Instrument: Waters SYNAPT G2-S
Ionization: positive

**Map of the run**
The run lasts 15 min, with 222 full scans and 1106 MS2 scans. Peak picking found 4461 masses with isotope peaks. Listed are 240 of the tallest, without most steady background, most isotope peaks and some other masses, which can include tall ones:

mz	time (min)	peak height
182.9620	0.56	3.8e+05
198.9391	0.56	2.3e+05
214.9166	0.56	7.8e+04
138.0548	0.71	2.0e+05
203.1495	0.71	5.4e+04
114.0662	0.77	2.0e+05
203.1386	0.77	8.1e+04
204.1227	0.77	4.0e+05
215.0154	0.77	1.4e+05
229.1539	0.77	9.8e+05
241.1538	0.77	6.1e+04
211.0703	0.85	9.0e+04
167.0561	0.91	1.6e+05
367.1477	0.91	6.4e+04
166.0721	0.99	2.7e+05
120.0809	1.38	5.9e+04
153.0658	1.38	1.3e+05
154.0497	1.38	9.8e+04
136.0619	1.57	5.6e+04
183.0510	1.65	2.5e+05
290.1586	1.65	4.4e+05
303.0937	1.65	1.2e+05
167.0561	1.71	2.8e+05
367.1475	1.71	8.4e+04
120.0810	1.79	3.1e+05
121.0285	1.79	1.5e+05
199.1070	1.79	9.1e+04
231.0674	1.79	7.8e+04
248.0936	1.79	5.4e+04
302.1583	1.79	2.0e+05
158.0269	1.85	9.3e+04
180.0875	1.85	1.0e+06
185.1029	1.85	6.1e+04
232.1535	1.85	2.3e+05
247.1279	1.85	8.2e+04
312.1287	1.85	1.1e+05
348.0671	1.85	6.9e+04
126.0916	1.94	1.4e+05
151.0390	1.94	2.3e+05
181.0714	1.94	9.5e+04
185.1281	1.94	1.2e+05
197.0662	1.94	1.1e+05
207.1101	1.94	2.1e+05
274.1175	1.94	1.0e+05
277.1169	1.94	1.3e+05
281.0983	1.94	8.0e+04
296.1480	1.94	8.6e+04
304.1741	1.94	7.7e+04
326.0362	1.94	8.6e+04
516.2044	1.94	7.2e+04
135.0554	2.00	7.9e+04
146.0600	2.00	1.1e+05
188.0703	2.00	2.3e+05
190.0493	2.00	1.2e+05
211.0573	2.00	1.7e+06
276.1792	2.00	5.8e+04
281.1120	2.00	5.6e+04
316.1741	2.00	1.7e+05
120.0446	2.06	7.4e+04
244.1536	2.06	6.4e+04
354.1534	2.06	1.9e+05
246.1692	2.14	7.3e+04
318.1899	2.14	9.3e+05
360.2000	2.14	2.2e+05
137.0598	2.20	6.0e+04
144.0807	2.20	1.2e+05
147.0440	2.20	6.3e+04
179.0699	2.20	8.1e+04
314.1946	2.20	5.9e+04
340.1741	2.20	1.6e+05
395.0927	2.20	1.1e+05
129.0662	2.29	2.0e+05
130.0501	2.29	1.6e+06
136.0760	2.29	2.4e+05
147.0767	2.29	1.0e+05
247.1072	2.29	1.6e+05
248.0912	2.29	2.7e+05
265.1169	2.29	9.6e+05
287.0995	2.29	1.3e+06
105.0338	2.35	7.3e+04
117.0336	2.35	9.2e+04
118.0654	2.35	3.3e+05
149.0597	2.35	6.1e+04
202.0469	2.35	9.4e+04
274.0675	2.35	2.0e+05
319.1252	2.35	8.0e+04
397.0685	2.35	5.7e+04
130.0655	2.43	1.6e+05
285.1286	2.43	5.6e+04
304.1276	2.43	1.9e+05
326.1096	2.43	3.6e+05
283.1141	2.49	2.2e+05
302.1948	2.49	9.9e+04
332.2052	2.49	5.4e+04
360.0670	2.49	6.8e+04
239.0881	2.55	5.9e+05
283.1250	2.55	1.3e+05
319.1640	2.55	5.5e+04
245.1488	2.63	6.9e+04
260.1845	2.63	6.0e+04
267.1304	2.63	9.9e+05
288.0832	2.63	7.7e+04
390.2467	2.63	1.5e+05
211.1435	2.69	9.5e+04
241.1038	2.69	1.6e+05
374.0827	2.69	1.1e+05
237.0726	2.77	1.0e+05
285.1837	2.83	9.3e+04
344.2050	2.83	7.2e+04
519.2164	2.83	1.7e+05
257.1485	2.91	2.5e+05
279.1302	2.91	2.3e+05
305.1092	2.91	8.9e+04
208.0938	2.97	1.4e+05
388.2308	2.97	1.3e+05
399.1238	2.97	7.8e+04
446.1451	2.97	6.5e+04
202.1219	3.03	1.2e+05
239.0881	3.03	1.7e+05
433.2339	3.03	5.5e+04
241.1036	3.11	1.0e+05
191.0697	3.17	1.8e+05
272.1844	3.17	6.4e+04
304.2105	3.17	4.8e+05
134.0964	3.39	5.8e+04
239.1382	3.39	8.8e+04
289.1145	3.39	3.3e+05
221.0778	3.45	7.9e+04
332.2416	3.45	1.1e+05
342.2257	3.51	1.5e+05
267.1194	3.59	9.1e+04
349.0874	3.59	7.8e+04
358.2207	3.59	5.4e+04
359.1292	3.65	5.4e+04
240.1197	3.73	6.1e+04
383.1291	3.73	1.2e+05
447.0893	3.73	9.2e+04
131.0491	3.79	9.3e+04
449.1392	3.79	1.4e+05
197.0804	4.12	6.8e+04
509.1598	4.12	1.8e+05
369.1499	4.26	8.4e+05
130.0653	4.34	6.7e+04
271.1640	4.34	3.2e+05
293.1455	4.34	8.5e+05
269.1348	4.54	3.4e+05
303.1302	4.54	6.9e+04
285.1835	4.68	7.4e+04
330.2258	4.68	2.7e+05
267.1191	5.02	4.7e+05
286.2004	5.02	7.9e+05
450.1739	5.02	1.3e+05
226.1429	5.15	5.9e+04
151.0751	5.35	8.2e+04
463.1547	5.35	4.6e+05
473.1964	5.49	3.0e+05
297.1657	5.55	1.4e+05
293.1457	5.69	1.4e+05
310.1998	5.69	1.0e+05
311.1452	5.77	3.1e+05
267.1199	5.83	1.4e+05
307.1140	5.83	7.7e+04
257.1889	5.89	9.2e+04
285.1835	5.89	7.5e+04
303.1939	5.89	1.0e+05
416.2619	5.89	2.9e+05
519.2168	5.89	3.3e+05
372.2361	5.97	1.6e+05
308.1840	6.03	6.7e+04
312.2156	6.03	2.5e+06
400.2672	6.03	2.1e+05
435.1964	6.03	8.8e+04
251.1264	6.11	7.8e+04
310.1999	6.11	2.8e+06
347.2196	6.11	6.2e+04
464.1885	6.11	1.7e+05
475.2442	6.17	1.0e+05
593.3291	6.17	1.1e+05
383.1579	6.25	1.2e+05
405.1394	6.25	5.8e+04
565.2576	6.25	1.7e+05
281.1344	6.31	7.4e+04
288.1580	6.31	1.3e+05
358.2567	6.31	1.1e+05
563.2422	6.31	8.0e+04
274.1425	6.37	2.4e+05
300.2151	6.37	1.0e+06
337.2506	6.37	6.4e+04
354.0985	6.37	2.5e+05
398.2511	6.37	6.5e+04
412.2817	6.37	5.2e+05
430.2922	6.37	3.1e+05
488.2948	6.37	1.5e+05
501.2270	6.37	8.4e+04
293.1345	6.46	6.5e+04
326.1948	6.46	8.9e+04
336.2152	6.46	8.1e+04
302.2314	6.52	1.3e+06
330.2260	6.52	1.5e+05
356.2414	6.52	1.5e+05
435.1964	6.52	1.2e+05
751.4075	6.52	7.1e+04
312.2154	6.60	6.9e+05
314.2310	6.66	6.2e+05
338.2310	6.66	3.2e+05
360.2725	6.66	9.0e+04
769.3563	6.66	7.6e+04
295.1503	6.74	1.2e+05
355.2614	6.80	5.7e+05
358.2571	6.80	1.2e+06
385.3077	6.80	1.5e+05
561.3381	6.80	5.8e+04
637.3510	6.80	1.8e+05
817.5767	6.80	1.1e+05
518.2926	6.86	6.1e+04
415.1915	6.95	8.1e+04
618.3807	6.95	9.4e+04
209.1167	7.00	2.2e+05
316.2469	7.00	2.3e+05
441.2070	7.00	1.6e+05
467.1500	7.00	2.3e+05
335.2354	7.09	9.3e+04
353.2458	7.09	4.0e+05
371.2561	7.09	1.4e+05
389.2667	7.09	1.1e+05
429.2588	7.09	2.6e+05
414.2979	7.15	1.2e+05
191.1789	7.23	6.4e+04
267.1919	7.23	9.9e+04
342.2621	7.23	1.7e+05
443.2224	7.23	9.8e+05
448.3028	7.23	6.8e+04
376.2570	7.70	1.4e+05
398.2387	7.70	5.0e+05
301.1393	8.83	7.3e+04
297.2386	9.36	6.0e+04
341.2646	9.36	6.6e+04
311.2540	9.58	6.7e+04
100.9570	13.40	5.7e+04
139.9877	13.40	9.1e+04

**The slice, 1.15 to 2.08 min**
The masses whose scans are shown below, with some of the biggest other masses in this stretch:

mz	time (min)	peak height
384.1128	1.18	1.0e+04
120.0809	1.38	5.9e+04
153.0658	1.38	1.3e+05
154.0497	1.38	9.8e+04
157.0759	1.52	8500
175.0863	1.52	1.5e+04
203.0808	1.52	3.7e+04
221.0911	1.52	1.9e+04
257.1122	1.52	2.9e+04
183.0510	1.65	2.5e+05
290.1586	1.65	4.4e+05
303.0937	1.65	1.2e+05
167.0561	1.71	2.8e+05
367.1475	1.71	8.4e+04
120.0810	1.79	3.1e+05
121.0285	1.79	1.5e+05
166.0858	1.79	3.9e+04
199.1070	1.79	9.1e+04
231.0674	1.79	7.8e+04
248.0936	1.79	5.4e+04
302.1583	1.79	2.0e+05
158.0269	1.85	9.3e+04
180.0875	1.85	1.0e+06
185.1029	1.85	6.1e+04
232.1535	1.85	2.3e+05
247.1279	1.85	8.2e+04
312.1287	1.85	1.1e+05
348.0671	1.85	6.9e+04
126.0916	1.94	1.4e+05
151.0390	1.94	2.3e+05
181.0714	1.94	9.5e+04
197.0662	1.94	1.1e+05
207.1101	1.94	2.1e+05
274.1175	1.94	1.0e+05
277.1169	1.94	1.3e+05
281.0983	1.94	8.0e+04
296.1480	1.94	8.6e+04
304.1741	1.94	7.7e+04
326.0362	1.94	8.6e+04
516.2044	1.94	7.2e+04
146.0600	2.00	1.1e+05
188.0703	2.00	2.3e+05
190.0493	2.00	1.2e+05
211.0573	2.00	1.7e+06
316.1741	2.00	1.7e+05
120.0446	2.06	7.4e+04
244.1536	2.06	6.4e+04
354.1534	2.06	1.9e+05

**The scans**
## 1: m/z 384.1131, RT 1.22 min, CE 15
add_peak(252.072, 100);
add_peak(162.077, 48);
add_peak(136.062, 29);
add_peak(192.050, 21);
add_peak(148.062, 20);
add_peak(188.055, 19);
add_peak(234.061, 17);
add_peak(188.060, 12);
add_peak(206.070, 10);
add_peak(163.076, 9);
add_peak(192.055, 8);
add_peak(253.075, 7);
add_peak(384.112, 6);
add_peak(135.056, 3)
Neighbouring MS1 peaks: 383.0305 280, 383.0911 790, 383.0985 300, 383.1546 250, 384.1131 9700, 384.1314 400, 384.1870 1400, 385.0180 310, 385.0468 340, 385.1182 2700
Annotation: Tentative: S-N6-succinyladenosine (C14H17N5O8, [M+H]+), O=C(O)CC(Nc1ncnc2c1ncn2C1OC(CO)C(O)C1O)C(=O)O, or a close isomer. Class: Nucleosides, nucleotides, and analogues > Purine nucleosides.
Annotated peaks: 136.062 C5H6N5+; 206.070 C13H8N3+; 252.072 C9H10N5O4+; 384.112 precursor

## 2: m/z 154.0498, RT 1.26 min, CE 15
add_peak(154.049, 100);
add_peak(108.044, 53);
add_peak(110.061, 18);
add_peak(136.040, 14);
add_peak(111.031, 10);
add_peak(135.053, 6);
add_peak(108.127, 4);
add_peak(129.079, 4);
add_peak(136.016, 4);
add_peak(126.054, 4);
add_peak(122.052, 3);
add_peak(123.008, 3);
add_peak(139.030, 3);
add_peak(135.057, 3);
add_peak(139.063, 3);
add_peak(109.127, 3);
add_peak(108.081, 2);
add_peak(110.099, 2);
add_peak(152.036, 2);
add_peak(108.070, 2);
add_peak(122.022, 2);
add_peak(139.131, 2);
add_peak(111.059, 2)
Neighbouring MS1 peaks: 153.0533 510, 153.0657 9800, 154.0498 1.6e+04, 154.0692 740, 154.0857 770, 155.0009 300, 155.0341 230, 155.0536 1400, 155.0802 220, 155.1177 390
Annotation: Likely formula C7H7NO3 ([M+H]+, ion C7H8NO3+). Estimated probability 0.95.
Annotated peaks: 108.044 C6H6NO+ (CH2O2 lost); 110.061 C6H8NO+ (CO2 lost); 126.054 C6H8NO2+ (CO lost); 136.040 C7H6NO2+ (H2O lost); 154.049 precursor

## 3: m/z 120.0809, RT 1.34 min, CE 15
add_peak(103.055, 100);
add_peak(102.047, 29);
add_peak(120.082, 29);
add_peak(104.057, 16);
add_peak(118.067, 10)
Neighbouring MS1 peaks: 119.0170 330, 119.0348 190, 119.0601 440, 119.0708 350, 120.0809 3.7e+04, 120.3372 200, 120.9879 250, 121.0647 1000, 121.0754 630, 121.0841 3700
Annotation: Composition C8H10N+; not identified further. Estimated probability 1.00.
Annotated peaks: 103.055 C8H7+ (NH3 lost); 120.082 precursor

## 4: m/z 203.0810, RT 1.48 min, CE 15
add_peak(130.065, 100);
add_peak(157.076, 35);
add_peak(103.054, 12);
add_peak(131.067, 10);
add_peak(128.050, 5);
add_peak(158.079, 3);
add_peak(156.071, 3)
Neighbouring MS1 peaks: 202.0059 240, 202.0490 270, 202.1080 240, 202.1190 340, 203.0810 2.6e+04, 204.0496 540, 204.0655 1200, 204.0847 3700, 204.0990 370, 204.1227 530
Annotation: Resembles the [M+H]+ spectrum of 2-Phenyl-1H-imidazole-4-carboxylic acid (O=C(O)c1cnc(-c2ccccc2)[nH]1, m/z 189.0659); the precursor differs by +CH2. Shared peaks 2, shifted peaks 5. So [M+H]+ of C11H10N2O2. Most simply one more CH2 (methylated form or homolog), position undetermined. Treat the relationship as a lead only.
Annotated peaks: 103.054 C8H7+; 128.050 C9H6N+ (C2H5NO2 lost); 130.065 C9H8N+ (C2H3NO2 lost); 157.076 C10H9N2+ (CH2O2 lost)

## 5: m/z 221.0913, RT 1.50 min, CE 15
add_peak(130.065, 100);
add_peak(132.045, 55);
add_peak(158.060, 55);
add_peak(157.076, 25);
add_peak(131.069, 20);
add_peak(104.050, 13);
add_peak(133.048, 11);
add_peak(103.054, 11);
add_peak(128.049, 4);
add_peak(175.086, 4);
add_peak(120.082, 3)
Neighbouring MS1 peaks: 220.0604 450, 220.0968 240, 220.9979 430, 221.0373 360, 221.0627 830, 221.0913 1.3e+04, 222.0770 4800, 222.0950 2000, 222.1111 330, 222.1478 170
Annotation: Likely formula C11H12N2O3 ([M+H]+, ion C11H13N2O3+). Estimated probability 0.98. Class: Indoles and derivatives.
Annotated peaks: 103.054 C8H7+; 104.050 C7H6N+; 128.049 C9H6N+ (C2H7NO3 lost); 130.065 C9H8N+ (C2H5NO3 lost); 132.045 C8H6NO+ (C3H7NO2 lost); 157.076 C10H9N2+ (CH2O2 + H2O lost); 158.060 C10H8NO+ (CH5NO2 lost)
Possible structures for C11H12N2O3 [M+H]+ (probability): Oxindolylalanine, NC(CC1C(=O)Nc2ccccc21)C(=O)O: 0.39; 2-amino-3-(3-hydroxyindol-3-yl)propanoic acid, NC(CC1(O)C=Nc2ccccc21)C(=O)O: 0.05; 2-(3-amino-2-oxo-3,4-dihydro-1H-quinolin-4-yl)acetic acid, NC1C(=O)Nc2ccccc2C1CC(=O)O: 0.04; NC1CC2(O)C(O)c3ccccc3N2C1=O (in silico): 0.03; none of these: 0.49

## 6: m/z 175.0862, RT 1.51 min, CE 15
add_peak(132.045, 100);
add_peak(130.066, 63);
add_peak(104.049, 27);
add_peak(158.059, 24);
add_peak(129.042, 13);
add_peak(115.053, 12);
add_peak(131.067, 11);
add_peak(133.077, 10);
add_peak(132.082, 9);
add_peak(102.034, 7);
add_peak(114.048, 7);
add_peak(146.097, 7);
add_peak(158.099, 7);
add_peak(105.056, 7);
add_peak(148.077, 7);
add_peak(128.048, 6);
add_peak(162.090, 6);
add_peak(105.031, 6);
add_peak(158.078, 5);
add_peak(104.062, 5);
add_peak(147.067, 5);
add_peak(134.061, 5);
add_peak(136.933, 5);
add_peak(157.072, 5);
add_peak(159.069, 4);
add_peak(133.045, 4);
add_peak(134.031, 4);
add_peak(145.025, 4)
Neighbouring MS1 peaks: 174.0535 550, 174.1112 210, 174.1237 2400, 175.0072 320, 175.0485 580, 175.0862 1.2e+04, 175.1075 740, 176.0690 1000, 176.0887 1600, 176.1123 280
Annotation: Likely formula C10H10N2O ([M+H]+, ion C10H11N2O+). Estimated probability 0.84.
Annotated peaks: 102.034 C7H4N+ (C3H7NO lost); 104.049 C7H6N+ (C3H5NO lost); 115.053 C9H7+ (CH4N2O lost); 130.066 C9H8N+ (CH3NO lost); 132.045 C8H6NO+ (C2H5N lost); 132.082 C9H10N+ (HNCO lost); 133.077 C8H9N2+ (C2H2O lost); 134.061 C8H8NO+ (C2H3N lost); 148.077 C9H10NO+ (HCN lost); 158.059 C10H8NO+ (NH3 lost)

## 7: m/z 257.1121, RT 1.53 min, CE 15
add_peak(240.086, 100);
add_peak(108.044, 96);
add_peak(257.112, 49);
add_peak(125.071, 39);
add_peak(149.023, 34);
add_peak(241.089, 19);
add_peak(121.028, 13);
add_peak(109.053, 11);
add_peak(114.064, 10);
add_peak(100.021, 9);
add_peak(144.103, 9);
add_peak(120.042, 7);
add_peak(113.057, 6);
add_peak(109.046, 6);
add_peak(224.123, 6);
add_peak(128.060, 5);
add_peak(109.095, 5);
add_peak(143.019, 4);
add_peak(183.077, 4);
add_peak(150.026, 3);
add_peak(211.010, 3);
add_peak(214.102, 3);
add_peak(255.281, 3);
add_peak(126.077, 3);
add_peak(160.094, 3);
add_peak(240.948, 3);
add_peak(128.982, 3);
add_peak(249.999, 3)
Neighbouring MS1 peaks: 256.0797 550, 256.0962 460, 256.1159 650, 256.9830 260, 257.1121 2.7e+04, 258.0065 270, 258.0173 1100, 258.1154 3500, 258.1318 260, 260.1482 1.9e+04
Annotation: Tentative composition C11H17N2O5+. Estimated probability 0.65.
Annotated peaks: 108.044 C6H6NO+; 121.028 C7H5O2+; 125.071 C6H9N2O+; 144.103 C7H14NO2+; 149.023 C8H5O3+; 240.086 C11H14NO5+ (NH3 lost); 257.112 precursor
Possible structures for C11H16N2O5 [M+H]+ (probability): 1-(beta-Ribofuranosyl)-1,4-dihydronicotinamide, NC(=O)C1=CN(C2OC(CO)C(O)C2O)C=CC1: 0.47; none of these: 0.53

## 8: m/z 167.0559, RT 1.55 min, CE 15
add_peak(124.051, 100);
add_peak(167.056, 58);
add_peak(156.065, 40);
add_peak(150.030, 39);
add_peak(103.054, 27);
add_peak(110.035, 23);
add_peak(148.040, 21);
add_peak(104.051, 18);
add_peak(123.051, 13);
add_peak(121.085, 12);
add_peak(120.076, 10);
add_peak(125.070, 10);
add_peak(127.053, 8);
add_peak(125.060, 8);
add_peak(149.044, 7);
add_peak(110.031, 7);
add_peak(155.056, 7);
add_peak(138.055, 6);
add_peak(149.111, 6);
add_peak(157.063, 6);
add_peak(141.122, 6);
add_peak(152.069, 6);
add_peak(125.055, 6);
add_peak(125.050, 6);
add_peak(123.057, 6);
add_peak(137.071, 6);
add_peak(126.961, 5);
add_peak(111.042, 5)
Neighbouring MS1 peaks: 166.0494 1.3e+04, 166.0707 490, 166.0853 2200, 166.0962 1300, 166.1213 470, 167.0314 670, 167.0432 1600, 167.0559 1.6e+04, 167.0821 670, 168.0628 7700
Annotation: Likely formula C6H6N4O2 ([M+H]+, ion C6H7N4O2+). Estimated probability 0.83.
Annotated peaks: 110.035 C4H4N3O+ (C2H3NO lost); 124.051 C5H6N3O+ (HNCO lost); 150.030 C6H4N3O2+ (NH3 lost); 167.056 precursor
Possible structures for C6H6N4O2 [M+H]+ (probability): 7-methylxanthine, Cn1cnc2nc(O)nc(O)c21: 0.05; 8-Methylxanthine, Cc1nc2[nH]c(=O)[nH]c(=O)c2[nH]1: 0.04; 4-methyl-2,5-dihydro-1H-pyrazolo[3,4-d]pyrimidine-3,6-dione, Cc1[nH]c(=O)nc2[nH][nH]c(=O)c12: 0.03; none of these: 0.88

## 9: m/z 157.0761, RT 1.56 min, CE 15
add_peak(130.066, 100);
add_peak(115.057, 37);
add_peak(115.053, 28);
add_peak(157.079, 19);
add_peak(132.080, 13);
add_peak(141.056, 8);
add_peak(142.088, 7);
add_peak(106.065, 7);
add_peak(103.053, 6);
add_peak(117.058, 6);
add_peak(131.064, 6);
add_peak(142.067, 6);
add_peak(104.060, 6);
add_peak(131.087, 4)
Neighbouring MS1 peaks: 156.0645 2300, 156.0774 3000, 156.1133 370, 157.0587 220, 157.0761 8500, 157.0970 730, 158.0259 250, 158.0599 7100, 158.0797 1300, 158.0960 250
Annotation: Appears at about the same time as scan 4, which has this ion among its fragments, so it may be a piece formed before the scan. Without that clue: Composition C10H9N2+; not identified further. Estimated probability 0.98.
Annotated peaks: 130.066 C9H8N+ (HCN lost)
Possible structures for C10H10N2O [M+H-H2O]+ (probability): indole-3-acetamide, NC(=O)Cc1c[nH]c2ccccc12: 0.08; (NE)-N-[2-(1H-indol-3-yl)ethylidene]hydroxylamine, ON=CCc1c[nH]c2ccccc12: 0.04; none of these: 0.88

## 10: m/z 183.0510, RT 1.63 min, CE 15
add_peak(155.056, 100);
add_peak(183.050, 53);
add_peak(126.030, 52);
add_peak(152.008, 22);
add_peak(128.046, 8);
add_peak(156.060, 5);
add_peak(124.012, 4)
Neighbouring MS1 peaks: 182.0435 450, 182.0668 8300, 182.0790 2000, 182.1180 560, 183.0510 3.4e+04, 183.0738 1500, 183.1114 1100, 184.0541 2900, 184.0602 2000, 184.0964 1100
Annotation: Likely formula C6H6N4O3 ([M+H]+, ion C6H7N4O3+). Estimated probability 1.00. Class: Imidazopyrimidines.
Annotated peaks: 126.030 C4H4N3O2+ (C2H3NO lost); 128.046 C4H6N3O2+ (C2HNO lost); 155.056 C5H7N4O2+ (CO lost); 183.050 precursor
Possible structures for C6H6N4O3 [M+H]+ (probability): 1-methyluric acid, Cn1c(=O)[nH]c2[nH]c(=O)[nH]c2c1=O: 0.37; 3-methyl-4,9-dihydropurine-2,6,8-trione, CN1C(=O)NC(=O)C2=NC(=O)NC21: 0.28; CN1C(=O)NC(=N)C(=NC=O)C1=O: 0.17; 2-methoxy-7,9-dihydro-1H-purine-6,8-dione, COc1nc2[nH]c(=O)[nH]c2c(=O)[nH]1: 0.08; none of these: 0.10

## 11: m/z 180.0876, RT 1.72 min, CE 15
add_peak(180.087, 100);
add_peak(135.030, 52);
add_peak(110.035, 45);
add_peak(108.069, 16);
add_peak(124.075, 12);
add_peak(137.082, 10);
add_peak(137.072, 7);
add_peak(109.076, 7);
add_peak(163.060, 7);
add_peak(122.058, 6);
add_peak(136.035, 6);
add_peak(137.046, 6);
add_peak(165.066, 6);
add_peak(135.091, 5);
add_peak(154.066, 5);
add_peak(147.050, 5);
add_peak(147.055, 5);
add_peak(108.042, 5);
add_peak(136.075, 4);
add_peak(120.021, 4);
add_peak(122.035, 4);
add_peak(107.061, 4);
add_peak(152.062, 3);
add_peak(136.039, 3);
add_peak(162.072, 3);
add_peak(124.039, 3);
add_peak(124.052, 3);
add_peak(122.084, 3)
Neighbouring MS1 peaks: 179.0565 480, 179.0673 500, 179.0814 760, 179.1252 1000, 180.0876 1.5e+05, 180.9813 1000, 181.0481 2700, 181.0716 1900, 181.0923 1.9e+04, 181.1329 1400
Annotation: Likely formula C7H9N5O ([M+H]+, ion C7H10N5O+). Estimated probability 0.94.
Annotated peaks: 107.061 C6H7N2+ (CH3N3O lost); 109.076 C6H9N2+ (CHN3O lost); 110.035 C4H4N3O+ (C3H6N2 lost); 122.035 C5H4N3O+ (C2H6N2 lost); 135.030 C5H3N4O+ (C2H7N lost); 137.046 C5H5N4O+ (C2H5N lost); 137.082 C6H9N4+ (HNCO lost); 163.060 C7H7N4O+ (NH3 lost); 180.087 precursor
Possible structures for C7H9N5O [M+H]+ (probability): CN(C)c1nc2nc[nH]c2c(=O)[nH]1: 0.26; 8-(dimethylamino)-3,7-dihydropurin-2-one, CN(C)c1nc2[nH]c(=O)ncc2[nH]1: 0.03; none of these: 0.71

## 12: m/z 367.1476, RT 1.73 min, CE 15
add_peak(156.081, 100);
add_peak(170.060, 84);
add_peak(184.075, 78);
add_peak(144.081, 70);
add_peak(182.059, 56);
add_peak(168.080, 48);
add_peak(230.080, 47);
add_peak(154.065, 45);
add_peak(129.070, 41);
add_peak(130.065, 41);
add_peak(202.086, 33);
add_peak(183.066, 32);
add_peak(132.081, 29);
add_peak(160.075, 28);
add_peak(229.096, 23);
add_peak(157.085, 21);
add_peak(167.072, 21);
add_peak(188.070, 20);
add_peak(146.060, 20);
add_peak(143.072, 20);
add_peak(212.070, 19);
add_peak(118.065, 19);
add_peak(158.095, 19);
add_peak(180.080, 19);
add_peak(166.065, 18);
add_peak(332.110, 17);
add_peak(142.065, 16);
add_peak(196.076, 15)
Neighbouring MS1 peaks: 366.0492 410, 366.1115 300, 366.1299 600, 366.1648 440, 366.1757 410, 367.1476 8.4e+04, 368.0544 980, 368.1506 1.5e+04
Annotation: [M+H]+ of C17H22N2O7. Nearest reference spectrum 1-beta-D-Glucopyranosyl-L-tryptophan, O1C(CO)C(O)C(O)C(O)C1n1cc(CC(N)C(=O)O)c2ccccc21; the fit is partial, so an isomer is as likely. Belongs to Nucleoside and nucleotide analogues.
Annotated peaks: 118.065 C8H8N+; 129.070 C10H9+; 130.065 C9H8N+; 132.081 C9H10N+; 144.081 C10H10N+; 146.060 C9H8NO+; 156.081 C11H10N+; 158.095 C11H12N+; 160.075 C10H10NO+; 166.065 C12H8N+; 168.080 C12H10N+; 170.060 C11H8NO+; 180.080 C13H10N+; 182.059 C12H8NO+; 184.075 C12H10NO+; 188.070 C11H10NO2+; 196.076 C13H10NO+; 202.086 C12H12NO2+; 229.096 C13H13N2O2+; 230.080 C13H12NO3+; 332.110 C17H18NO6+ (H2O + NH3 lost)

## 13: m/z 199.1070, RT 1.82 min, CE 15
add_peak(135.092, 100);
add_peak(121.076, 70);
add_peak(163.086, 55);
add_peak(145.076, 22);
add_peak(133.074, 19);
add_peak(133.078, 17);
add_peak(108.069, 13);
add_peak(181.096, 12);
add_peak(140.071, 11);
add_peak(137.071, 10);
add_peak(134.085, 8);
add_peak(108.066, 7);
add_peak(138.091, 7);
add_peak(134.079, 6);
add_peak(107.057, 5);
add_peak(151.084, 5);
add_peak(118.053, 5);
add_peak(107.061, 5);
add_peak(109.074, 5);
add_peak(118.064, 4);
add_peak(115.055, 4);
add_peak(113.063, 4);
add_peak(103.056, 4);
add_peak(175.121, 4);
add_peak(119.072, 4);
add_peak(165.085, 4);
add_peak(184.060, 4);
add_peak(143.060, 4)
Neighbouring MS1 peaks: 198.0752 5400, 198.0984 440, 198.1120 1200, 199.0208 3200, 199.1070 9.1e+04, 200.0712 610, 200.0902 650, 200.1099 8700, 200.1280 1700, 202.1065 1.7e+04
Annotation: Likely formula C9H14N2O3 ([M+H]+, ion C9H15N2O3+). Estimated probability 0.93. Class: Diazines.
Annotated peaks: 107.061 C6H7N2+ (C3H8O3 lost); 108.066 C3H10NO3+ (C6H5N lost); 121.076 C7H9N2+ (C2H6O3 lost); 135.092 C8H11N2+ (CH2O2 + H2O lost); 137.071 C7H9N2O+ (C2H6O2 lost); 138.091 C8H12NO+ (CH3NO2 lost); 140.071 C7H10NO2+ (C2H5NO lost); 145.076 C9H9N2+ (3 H2O lost); 163.086 C9H11N2O+ (2 H2O lost); 181.096 C9H13N2O2+ (H2O lost)
Possible structures for C9H14N2O3 [M+H]+ (probability): 2-Methyl-3-(2',3',4'-trihydroxybutyl)pyrazine, Cc1nccnc1CC(O)C(O)CO: 0.36; 4-(6-methylpyrazin-2-yl)butane-1,2,3-triol, Cc1cncc(CC(O)C(O)CO)n1: 0.17; none of these: 0.47

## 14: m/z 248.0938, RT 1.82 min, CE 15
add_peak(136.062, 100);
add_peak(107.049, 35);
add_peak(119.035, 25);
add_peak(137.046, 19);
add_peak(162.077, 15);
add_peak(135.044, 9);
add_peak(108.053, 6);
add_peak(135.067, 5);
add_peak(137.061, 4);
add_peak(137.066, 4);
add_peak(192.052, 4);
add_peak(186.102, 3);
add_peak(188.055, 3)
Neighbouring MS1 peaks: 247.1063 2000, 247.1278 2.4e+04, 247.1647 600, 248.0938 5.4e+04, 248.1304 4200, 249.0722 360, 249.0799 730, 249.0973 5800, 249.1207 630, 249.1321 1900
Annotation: Ranked ion formulas (unconfirmed): C10H18NO4S+ 0.32. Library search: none.

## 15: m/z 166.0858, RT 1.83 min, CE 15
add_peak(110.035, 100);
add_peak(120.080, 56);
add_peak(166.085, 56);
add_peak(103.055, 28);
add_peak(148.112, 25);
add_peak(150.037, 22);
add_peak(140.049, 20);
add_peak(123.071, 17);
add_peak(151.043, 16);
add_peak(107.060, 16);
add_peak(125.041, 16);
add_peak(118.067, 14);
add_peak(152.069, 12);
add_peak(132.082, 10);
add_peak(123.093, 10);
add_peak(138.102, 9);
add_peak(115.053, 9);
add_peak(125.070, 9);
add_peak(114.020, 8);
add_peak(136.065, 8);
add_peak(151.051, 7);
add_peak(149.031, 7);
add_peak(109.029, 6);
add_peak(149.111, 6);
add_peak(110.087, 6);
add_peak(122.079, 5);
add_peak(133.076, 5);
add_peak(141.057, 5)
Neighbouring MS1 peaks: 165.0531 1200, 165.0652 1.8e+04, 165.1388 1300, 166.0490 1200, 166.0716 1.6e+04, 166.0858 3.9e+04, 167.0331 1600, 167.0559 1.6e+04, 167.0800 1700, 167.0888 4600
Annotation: Composition C9H12NO2+; not identified further. Estimated probability 0.99.
Annotated peaks: 103.055 C8H7+ (CH5NO2 lost); 109.029 C6H5O2+ (C3H7N lost); 120.080 C8H10N+ (CH2O2 lost); 166.085 precursor
Possible structures for C9H11NO2 [M+H]+ (probability): Phenylalanine, NC(Cc1ccccc1)C(=O)O: 0.07; phenyl-Alanine, CC(Nc1ccccc1)C(=O)O: 0.04; none of these: 0.89

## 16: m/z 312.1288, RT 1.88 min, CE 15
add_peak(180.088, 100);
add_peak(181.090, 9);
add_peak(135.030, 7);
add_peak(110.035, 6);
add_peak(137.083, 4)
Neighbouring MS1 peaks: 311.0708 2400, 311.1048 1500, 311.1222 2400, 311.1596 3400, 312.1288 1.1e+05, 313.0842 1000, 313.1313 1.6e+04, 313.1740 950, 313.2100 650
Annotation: C12H17N5O5, seen as [M+H]+. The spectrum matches N2,N2-Dimethylguanosine, CN(C)c1nc(=O)c2ncn(C3OC(CO)C(O)C3O)c2[nH]1 (MSI level 2). A positional isomer or stereoisomer could give the same spectrum. Class: Nucleosides, nucleotides, and analogues > Purine nucleosides.
Annotated peaks: 110.035 C4H4N3O+; 137.083 C6H9N4+; 180.088 C7H10N5O+ (piece *n1cnc2c(=O)nc(N(C)C)[nH]c21)

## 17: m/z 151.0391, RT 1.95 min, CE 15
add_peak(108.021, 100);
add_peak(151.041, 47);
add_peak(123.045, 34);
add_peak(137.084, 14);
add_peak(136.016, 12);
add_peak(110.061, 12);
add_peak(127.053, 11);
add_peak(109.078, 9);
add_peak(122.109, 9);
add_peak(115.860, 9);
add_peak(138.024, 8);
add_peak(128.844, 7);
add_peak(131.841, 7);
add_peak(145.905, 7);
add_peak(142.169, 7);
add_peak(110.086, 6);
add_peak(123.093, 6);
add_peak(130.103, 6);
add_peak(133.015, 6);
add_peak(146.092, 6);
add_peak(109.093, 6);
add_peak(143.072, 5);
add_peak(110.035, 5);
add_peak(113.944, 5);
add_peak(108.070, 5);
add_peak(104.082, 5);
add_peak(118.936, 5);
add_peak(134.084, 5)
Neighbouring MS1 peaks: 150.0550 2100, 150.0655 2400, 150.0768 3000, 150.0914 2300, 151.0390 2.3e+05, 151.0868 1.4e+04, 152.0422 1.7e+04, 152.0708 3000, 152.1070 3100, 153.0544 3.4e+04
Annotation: Composition C8H7O3+; not identified further. Estimated probability 0.92.
Annotated peaks: 123.045 C7H7O2+ (CO lost); 151.041 precursor

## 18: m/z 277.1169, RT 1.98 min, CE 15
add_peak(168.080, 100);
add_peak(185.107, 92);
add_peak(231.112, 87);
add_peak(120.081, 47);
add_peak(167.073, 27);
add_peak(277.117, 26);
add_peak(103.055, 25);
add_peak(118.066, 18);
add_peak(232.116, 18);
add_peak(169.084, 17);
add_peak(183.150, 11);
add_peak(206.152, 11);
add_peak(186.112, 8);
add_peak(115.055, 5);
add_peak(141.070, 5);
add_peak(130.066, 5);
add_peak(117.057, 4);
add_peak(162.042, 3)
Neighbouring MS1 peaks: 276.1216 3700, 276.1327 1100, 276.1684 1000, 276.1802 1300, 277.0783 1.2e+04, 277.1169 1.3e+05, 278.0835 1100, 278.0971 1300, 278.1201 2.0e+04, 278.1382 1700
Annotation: Likely formula C14H16N2O4 ([M+H]+, ion C14H17N2O4+). Estimated probability 0.94. Class: Carboxylic acids and derivatives.
Annotated peaks: 103.055 C8H7+; 115.055 C9H7+; 118.066 C8H8N+; 120.081 C8H10N+; 130.066 C9H8N+; 141.070 C11H9+; 168.080 C12H10N+; 185.107 C12H13N2+ (C2H4O4 lost); 231.112 C13H15N2O2+ (CH2O2 lost); 277.117 precursor
Possible structures for C14H16N2O4 [M+H]+ (probability): N#CCCC(NC(Cc1ccccc1)C(=O)O)C(=O)O (in silico): 0.16; none of these: 0.84

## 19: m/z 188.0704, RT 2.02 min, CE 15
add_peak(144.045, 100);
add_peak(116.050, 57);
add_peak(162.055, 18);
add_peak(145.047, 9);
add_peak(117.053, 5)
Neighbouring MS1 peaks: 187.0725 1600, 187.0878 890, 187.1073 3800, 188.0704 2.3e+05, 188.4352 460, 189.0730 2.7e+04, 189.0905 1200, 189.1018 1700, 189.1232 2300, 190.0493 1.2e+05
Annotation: Composition C11H10NO2+; not identified further. Estimated probability 0.96. Class: Indoles and derivatives.
Annotated peaks: 116.050 C8H6N+ (C3H4O2 lost); 144.045 C9H6NO+ (C2H4O lost); 162.055 C9H8NO2+ (C2H2 lost)

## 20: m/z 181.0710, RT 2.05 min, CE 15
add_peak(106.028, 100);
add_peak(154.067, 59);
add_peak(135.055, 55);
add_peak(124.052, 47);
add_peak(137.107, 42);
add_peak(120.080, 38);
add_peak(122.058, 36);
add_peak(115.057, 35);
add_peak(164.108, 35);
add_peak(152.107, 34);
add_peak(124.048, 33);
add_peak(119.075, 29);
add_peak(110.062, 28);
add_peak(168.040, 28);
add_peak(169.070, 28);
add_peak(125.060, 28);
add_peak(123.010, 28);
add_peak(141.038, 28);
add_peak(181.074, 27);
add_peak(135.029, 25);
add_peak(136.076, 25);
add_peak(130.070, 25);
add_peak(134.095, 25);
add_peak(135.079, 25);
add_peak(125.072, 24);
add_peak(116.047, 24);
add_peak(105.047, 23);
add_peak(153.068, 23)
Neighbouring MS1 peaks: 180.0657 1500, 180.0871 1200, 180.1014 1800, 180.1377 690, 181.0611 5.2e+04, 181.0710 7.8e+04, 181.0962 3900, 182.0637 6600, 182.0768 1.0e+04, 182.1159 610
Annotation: Tentative composition C7H9N4O2+. This scan alone may not settle the call. Much of the strong signal is not assigned to this ion.

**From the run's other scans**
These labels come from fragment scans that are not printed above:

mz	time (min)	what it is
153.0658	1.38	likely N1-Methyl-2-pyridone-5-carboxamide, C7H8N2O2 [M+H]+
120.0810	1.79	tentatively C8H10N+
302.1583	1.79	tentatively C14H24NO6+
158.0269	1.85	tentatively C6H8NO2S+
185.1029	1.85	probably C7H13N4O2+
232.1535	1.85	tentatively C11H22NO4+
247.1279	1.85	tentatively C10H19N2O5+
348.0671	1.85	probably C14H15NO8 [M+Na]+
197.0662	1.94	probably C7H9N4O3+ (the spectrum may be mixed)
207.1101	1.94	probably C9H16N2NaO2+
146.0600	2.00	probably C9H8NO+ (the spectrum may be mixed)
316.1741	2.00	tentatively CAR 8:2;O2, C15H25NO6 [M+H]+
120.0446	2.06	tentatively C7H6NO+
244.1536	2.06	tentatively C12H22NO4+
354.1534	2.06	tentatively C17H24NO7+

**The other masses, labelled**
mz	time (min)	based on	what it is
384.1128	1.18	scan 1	tentatively S-N6-succinyladenosine or an isomer, C14H17N5O8 [M+H]+
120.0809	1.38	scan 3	C8H10N+
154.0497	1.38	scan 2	probably C7H7NO3 [M+H]+
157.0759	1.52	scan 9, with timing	C10H9N2+, probably an in-source fragment of the molecule that gives 221.0911 (C11H12N2O3)
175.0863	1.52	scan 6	probably C10H10N2O [M+H]+
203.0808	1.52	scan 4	probably C11H10N2O2 [M+H]+
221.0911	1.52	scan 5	probably C11H12N2O3 [M+H]+
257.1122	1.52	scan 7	tentatively C11H17N2O5+
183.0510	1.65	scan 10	probably C6H6N4O3 [M+H]+
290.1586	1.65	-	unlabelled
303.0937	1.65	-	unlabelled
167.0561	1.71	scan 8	probably C6H6N4O2 [M+H]+
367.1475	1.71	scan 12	tentatively 1-beta-D-Glucopyranosyl-L-tryptophan or an isomer, C17H22N2O7 [M+H]+
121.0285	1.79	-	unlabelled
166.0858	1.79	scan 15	C9H12NO2+
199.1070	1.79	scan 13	probably C9H14N2O3 [M+H]+
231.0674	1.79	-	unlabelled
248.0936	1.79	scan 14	unlabelled
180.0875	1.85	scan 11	probably C7H9N5O [M+H]+
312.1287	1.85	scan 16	putatively N2,N2-Dimethylguanosine, C12H17N5O5 [M+H]+
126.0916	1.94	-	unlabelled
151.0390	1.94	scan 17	C8H7O3+
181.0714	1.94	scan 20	tentatively C7H9N4O2+ (the spectrum may be mixed)
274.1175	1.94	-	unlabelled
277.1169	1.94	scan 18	probably C14H16N2O4 [M+H]+
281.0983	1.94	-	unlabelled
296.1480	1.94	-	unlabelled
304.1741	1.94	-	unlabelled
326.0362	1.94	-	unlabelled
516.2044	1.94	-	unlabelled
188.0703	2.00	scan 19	C11H10NO2+
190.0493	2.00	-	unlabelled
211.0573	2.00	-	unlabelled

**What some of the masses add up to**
- At 1.52 min, 2 masses probably come from one molecule, C11H12N2O3: 221.0911 [M+H]+ and 157.0759 fragment.